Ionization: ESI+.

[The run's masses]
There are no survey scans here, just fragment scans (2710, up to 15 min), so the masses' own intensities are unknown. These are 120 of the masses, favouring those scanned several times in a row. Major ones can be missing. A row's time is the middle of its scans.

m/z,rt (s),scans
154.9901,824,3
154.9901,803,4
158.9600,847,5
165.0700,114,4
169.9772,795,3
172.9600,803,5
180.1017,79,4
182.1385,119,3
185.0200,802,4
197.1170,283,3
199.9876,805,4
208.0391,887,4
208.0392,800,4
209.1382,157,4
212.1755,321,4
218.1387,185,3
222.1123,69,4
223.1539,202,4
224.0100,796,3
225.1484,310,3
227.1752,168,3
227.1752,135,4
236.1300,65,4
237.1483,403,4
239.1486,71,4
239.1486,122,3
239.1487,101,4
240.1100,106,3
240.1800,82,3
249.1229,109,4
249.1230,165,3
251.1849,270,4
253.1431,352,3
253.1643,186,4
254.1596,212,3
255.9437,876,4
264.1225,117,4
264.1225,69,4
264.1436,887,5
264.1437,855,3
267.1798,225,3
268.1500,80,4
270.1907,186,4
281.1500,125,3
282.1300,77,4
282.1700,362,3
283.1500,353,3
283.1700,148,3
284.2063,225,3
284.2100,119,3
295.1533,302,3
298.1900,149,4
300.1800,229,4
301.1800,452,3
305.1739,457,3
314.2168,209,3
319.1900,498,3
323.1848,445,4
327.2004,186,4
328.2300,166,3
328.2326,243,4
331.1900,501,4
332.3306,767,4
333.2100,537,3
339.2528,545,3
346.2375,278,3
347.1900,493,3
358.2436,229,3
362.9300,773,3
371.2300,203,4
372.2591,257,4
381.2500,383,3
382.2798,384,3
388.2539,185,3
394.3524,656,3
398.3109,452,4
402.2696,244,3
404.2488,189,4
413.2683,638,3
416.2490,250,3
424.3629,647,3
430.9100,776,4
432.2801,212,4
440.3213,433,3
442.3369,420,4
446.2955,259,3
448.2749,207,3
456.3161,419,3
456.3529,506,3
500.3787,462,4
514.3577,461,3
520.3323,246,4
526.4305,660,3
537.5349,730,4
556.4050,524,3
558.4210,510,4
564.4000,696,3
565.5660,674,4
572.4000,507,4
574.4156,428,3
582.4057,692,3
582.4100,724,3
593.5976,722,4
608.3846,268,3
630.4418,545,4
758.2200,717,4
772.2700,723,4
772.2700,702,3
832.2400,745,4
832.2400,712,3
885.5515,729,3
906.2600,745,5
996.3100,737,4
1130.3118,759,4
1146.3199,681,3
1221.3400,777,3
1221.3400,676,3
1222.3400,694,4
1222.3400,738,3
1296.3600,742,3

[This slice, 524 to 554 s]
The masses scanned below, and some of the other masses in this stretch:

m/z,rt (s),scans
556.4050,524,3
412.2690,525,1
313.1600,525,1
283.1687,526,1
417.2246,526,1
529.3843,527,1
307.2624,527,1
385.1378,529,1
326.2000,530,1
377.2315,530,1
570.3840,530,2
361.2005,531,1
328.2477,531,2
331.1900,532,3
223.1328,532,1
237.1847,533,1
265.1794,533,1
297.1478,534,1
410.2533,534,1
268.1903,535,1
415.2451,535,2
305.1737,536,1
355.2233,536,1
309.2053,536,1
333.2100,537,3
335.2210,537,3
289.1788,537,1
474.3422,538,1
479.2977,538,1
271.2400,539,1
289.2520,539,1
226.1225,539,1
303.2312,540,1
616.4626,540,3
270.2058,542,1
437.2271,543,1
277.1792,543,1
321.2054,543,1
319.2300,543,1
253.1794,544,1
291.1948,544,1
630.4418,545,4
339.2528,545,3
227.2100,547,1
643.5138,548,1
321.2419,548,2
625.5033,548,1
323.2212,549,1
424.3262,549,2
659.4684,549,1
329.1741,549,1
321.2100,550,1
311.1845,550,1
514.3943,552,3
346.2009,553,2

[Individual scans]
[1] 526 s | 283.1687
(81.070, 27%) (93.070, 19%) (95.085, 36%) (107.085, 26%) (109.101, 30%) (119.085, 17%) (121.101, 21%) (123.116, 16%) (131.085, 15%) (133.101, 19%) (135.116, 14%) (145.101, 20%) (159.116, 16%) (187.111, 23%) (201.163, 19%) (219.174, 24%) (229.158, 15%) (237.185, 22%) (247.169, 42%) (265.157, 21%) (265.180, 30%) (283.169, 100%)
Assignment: Precursor loses H2O to 265.157. Ion formula probably C19H23O2+. Confidence 0.86.

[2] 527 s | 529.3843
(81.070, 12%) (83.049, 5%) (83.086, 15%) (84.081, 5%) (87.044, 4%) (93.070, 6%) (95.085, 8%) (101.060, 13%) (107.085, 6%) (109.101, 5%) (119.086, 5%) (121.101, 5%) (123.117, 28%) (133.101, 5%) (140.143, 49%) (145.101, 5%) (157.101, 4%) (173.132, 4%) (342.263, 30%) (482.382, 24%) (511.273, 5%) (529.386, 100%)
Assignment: C28H53N2O7+; most likely C28H52N2O7 as [M+H]+. No structure assigned. Confidence 0.84.

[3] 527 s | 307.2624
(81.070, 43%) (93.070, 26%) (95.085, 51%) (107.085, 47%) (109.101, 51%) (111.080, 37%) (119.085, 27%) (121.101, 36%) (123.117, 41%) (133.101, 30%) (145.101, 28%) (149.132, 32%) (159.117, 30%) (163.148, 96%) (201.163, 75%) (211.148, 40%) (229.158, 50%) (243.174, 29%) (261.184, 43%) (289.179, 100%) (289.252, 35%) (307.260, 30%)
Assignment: Precursor loses H2O to 289.252. C20H35O2+; most likely C20H34O2 as [M+H]+. No structure assigned. Confidence 0.79.

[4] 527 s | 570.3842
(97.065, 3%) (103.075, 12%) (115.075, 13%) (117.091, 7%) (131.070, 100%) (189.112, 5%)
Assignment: Fragments with one fitting formula: 131.070 C6H11O3+, 117.091 C6H13O2+, 115.075 C6H11O2+, 103.075 C5H11O2+. Candidate ion formulas, none certain: C27H56NO11+, score 0.75. If right, neutral C27H52O11, [M+NH4]+.

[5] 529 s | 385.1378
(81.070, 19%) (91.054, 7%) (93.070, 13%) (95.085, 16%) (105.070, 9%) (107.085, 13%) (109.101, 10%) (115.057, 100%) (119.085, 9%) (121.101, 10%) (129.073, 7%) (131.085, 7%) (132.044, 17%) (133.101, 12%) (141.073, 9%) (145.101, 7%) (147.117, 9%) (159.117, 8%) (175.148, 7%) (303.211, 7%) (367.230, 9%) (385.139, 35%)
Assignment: Fragments with one fitting formula: 109.101 C8H13+, 107.085 C8H11+, 95.085 C7H11+, 93.070 C7H9+, 81.070 C6H9+.

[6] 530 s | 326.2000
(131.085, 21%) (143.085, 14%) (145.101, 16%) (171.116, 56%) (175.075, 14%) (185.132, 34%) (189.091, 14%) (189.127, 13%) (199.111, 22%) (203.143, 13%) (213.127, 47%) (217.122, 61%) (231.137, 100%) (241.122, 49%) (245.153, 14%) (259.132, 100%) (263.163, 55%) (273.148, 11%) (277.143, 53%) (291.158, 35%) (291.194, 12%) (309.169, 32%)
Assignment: Likely calcium adduct ion: CaC16H32NO3+. Confidence 0.65.

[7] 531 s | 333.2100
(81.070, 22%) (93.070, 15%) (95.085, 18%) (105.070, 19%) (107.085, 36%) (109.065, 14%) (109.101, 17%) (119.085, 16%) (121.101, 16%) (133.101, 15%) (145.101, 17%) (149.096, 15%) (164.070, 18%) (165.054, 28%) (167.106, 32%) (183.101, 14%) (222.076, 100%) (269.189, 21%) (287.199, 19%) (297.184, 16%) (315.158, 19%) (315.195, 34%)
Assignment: Fragments with one fitting formula: 109.101 C8H13+, 107.085 C8H11+, 105.070 C8H9+, 95.085 C7H11+, 81.070 C6H9+.

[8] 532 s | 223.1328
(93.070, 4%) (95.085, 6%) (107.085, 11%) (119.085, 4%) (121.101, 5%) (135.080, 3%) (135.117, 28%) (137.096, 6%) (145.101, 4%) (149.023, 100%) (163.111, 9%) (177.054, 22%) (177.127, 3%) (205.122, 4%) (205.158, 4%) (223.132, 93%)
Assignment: C13H19O3+; most likely C13H18O3 as [M+H]+. No structure assigned.

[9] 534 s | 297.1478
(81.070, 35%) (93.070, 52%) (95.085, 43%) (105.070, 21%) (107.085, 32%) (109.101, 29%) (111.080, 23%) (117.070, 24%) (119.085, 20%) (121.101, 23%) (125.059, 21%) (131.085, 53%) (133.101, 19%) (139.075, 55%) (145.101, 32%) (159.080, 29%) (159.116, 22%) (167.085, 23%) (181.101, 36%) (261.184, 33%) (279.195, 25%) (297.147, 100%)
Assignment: Ion formula probably C19H21O3+. May be an in-source fragment. Confidence 0.86.

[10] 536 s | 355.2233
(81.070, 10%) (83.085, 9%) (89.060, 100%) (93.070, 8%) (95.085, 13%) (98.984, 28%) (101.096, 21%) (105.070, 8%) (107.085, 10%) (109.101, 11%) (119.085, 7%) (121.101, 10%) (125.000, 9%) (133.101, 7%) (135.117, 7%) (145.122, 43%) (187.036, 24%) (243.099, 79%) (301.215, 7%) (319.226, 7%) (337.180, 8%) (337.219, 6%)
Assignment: C16H36O6P+; most likely C16H35O6P as [M+H]+. No structure assigned. Confidence 0.82. Likely class: Organic phosphoric acids and derivatives.
Chance of each structure for C16H35O6P [M+H]+:
- 2-(2-butoxyethoxy)ethyl octyl hydrogen phosphate, CCCCCCCCOP(=O)(O)OCCOCCOCCCC: 10%
- other: 90%

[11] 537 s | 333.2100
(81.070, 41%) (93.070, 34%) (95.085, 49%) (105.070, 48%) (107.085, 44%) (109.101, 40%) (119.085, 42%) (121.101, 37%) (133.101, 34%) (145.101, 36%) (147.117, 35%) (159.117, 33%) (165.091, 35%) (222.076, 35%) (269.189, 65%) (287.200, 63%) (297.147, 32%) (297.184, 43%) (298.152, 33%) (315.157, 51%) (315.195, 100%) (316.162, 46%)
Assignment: Fragments with one fitting formula: 119.085 C9H11+, 107.085 C8H11+, 105.070 C8H9+, 95.085 C7H11+, 81.070 C6H9+.

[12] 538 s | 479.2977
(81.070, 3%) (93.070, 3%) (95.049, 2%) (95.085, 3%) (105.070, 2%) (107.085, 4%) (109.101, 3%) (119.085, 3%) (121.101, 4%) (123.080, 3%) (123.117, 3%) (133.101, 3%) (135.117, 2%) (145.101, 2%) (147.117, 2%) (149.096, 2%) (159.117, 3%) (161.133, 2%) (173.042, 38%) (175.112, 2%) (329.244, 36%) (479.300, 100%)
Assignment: C25H44NaO7+; most likely C25H44O7 as [M+Na]+. No structure assigned. Confidence 0.78.

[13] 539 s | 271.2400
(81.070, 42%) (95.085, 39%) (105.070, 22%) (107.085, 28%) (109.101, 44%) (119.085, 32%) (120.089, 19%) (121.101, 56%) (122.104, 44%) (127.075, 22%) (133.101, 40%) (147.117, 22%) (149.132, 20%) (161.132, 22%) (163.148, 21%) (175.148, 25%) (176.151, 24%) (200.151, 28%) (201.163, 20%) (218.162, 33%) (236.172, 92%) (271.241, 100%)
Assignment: Ion formula probably C20H31+. Confidence 0.79.

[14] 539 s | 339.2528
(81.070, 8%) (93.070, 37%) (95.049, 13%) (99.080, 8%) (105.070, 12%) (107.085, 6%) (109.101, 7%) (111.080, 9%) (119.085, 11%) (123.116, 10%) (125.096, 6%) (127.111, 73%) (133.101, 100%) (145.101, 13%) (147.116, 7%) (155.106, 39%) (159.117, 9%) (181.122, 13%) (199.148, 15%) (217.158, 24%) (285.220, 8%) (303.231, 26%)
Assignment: Precursor loses 2 H2O to 303.231. C20H35O4+; most likely C20H34O4 as [M+H]+. No structure assigned. Confidence 0.77.

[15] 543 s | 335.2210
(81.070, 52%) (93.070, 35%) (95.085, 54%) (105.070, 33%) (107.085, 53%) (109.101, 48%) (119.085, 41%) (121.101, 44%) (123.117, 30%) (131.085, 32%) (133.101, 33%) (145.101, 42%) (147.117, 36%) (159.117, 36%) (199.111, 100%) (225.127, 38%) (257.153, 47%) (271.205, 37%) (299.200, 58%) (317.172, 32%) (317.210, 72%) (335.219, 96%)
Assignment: Precursor loses H2O to 317.210, 2 H2O to 299.200, CH2O2 + H2O to 271.205. Ion formula C20H31O4+; adduct and structure open. Confidence 0.99.

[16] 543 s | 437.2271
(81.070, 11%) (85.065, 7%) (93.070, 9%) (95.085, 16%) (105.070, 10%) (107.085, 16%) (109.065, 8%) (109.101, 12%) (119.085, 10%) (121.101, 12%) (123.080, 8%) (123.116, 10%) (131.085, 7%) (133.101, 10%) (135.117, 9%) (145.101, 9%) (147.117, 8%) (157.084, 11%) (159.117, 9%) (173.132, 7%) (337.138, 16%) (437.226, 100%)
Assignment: [M+Na]+ of C18H39O8P; best candidate, uncertain: bis(2-butoxyethyl) 2-(3-hydroxybutoxy)ethyl phosphate, CCCCOCCOP(=O)(OCCOCCCC)OCCOCCC(C)O. Confidence 0.54. Likely class: Organic phosphoric acids and derivatives. Another ion of the same compound would help confirm this.

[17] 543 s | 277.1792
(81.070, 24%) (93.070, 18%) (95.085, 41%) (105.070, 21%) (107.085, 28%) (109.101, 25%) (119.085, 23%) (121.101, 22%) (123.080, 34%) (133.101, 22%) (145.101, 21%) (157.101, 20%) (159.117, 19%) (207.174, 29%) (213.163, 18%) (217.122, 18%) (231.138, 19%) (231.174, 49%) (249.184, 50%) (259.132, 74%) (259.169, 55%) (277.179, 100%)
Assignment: Precursor loses H2O to 259.169, CO to 249.184, CH2O2 to 231.174, C2H6O to 231.138. Ion formula C17H25O3+; adduct and structure open. Confidence 0.99.

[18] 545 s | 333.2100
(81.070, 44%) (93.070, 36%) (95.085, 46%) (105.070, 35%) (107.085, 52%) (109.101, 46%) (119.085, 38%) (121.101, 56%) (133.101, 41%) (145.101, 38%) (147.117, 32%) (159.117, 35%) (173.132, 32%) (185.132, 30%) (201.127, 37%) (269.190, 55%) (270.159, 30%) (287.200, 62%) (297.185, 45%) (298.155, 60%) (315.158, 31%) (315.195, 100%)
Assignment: Fragments with one fitting formula: 119.085 C9H11+, 109.101 C8H13+, 107.085 C8H11+, 95.085 C7H11+, 81.070 C6H9+.

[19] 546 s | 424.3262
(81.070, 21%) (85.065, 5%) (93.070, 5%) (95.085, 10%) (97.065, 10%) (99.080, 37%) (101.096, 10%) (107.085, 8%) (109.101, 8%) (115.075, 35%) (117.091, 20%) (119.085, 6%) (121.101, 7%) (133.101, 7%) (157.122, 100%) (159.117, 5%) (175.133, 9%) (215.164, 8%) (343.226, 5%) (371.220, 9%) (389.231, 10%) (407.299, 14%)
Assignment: Precursor loses NH3 to 407.299. [M+NH4]+ of C21H42O7; a weak lead is C=CCOCC(C)OCC(C)OCC(C)OCC(C)OCC(C)OCC(C)O or something close to it. Confidence 0.50. Likely class: Organooxygen compounds.
Chance of each structure for C21H42O7 [M+NH4]+:
- C=CCOCC(C)OCC(C)OCC(C)OCC(C)OCC(C)OCC(C)O: 41%
- other: 59%

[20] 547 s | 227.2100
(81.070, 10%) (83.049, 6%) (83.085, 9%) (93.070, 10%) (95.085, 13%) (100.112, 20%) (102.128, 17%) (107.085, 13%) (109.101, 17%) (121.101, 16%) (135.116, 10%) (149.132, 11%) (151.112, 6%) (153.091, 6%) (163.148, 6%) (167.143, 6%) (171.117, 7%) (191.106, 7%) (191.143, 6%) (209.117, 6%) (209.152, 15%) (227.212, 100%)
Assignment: Fragments with one fitting formula: 109.101 C8H13+, 102.128 C6H16N+, 100.112 C6H14N+, 95.085 C7H11+, 81.070 C6H9+.

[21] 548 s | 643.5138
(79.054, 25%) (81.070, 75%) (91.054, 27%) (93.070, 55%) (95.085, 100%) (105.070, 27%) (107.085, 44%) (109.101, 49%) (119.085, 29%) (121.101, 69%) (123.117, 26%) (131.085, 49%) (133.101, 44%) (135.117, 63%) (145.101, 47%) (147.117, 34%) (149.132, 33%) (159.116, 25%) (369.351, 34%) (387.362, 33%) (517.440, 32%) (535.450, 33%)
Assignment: Fragments with one fitting formula: 135.117 C10H15+, 109.101 C8H13+, 95.085 C7H11+, 93.070 C7H9+, 81.070 C6H9+.

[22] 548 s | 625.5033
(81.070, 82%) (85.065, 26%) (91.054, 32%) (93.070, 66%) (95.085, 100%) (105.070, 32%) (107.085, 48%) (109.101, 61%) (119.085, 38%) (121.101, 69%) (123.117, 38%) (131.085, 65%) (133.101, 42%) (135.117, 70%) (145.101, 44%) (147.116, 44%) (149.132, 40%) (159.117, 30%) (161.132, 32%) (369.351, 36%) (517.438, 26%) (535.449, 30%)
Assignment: Ion formula probably C37H69O7+. Confidence 0.66.

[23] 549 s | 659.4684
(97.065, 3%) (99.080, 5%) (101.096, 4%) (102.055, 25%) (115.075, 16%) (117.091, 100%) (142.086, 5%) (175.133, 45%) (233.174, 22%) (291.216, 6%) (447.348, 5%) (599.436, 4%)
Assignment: Fragments with one fitting formula: 117.091 C6H13O2+, 115.075 C6H11O2+, 102.055 C4H8NO2+.

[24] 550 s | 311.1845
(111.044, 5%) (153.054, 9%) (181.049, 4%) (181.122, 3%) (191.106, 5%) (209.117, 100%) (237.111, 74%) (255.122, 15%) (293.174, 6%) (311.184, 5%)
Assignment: Precursor loses C4H8 to 255.122. C17H27O5+; most likely C17H26O5 as [M+H]+. No structure assigned. Confidence 0.83.

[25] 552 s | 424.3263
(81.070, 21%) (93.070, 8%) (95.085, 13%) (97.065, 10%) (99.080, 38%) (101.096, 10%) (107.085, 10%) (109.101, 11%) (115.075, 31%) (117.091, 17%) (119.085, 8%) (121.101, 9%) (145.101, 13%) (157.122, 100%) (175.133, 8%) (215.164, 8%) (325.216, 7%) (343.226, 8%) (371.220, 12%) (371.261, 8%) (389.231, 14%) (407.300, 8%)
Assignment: [M+NH4]+ of C21H42O7; a weak lead is C=CCOCC(C)OCC(C)OCC(C)OCC(C)OCC(C)OCC(C)O or something close to it. Confidence 0.50. Likely class: Organooxygen compounds.
Chance of each structure for C21H42O7 [M+NH4]+:
- C=CCOCC(C)OCC(C)OCC(C)OCC(C)OCC(C)OCC(C)O: 41%
- other: 59%

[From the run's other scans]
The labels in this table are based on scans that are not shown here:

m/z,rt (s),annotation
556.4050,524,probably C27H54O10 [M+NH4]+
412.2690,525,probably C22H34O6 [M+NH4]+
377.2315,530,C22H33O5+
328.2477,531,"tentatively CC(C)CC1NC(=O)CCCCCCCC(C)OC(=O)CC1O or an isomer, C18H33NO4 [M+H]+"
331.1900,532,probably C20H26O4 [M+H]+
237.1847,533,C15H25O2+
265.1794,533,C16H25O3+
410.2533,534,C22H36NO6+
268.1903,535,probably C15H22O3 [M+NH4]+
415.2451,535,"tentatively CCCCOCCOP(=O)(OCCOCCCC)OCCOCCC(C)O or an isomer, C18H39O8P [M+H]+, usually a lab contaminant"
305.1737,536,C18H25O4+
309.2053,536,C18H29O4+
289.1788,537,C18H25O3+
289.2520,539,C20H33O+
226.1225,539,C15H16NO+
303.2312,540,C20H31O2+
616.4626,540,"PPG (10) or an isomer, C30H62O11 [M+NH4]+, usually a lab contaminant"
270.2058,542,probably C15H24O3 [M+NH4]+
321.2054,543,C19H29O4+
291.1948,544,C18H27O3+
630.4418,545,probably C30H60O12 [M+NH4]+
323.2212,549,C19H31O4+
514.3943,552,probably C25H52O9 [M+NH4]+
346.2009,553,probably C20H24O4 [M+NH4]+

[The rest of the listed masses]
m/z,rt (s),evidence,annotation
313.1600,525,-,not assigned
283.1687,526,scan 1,tentatively C19H23O2+
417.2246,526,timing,probably [M+Na]+ of the molecule that gives 412.2690 (C22H34O6)
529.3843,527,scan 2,probably C28H52N2O7 [M+H]+
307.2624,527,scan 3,probably C20H34O2 [M+H]+
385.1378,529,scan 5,not assigned
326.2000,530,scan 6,probably a calcium adduct ion
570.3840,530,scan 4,not assigned
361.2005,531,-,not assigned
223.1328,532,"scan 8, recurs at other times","probably C13H18O3 [M+H]+ (perhaps background, or a peak's tail)"
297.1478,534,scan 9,tentatively C19H21O3+
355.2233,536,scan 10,probably C16H35O6P [M+H]+
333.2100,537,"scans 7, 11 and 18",not assigned
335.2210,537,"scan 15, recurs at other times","C20H31O4+ (perhaps background, or a peak's tail)"
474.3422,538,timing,probably [M+NH4]+ of the molecule that gives 479.2977 (C25H44O7)
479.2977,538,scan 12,probably C25H44O7 [M+Na]+
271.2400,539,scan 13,tentatively C20H31+
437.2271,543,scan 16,"tentatively bis(2-butoxyethyl) 2-(3-hydroxybutoxy)ethyl phosphate, C18H39O8P [M+Na]+, usually a lab contaminant"
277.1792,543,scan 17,C17H25O3+
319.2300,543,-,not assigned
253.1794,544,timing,probably [M+H]+ of the molecule that gives 270.2058 (C15H24O3)
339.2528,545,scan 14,probably C20H34O4 [M+H]+
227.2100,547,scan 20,not assigned
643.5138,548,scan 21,not assigned
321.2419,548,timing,probably [M+H-H2O]+ of the molecule that gives 339.2528 (C20H34O4)
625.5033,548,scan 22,tentatively C37H69O7+
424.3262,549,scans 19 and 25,"tentatively C=CCOCC(C)OCC(C)OCC(C)OCC(C)OCC(C)OCC(C)O or an isomer, C21H42O7 [M+NH4]+, usually a lab contaminant"
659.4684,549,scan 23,not assigned
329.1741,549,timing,probably [M+H]+ of the molecule that gives 346.2009 (C20H24O4)
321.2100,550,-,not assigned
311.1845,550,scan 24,probably C17H26O5 [M+H]+

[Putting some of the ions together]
- At 525 s, 2 masses probably come from one molecule, C22H34O6: 412.2690 [M+NH4]+ and 417.2246 [M+Na]+.
- At 538 s, 2 masses probably come from one molecule, C25H44O7: 479.2977 [M+Na]+ and 474.3422 [M+NH4]+.
- At 542 s, 2 masses probably come from one molecule, C15H24O3: 270.2058 [M+NH4]+ and 253.1794 [M+H]+.
- At 545 s, 2 masses probably come from one molecule, C20H34O4: 339.2528 [M+H]+ and 321.2419 [M+H-H2O]+.
- At 553 s, 2 masses probably come from one molecule, C20H24O4: 346.2009 [M+NH4]+ and 329.1741 [M+H]+.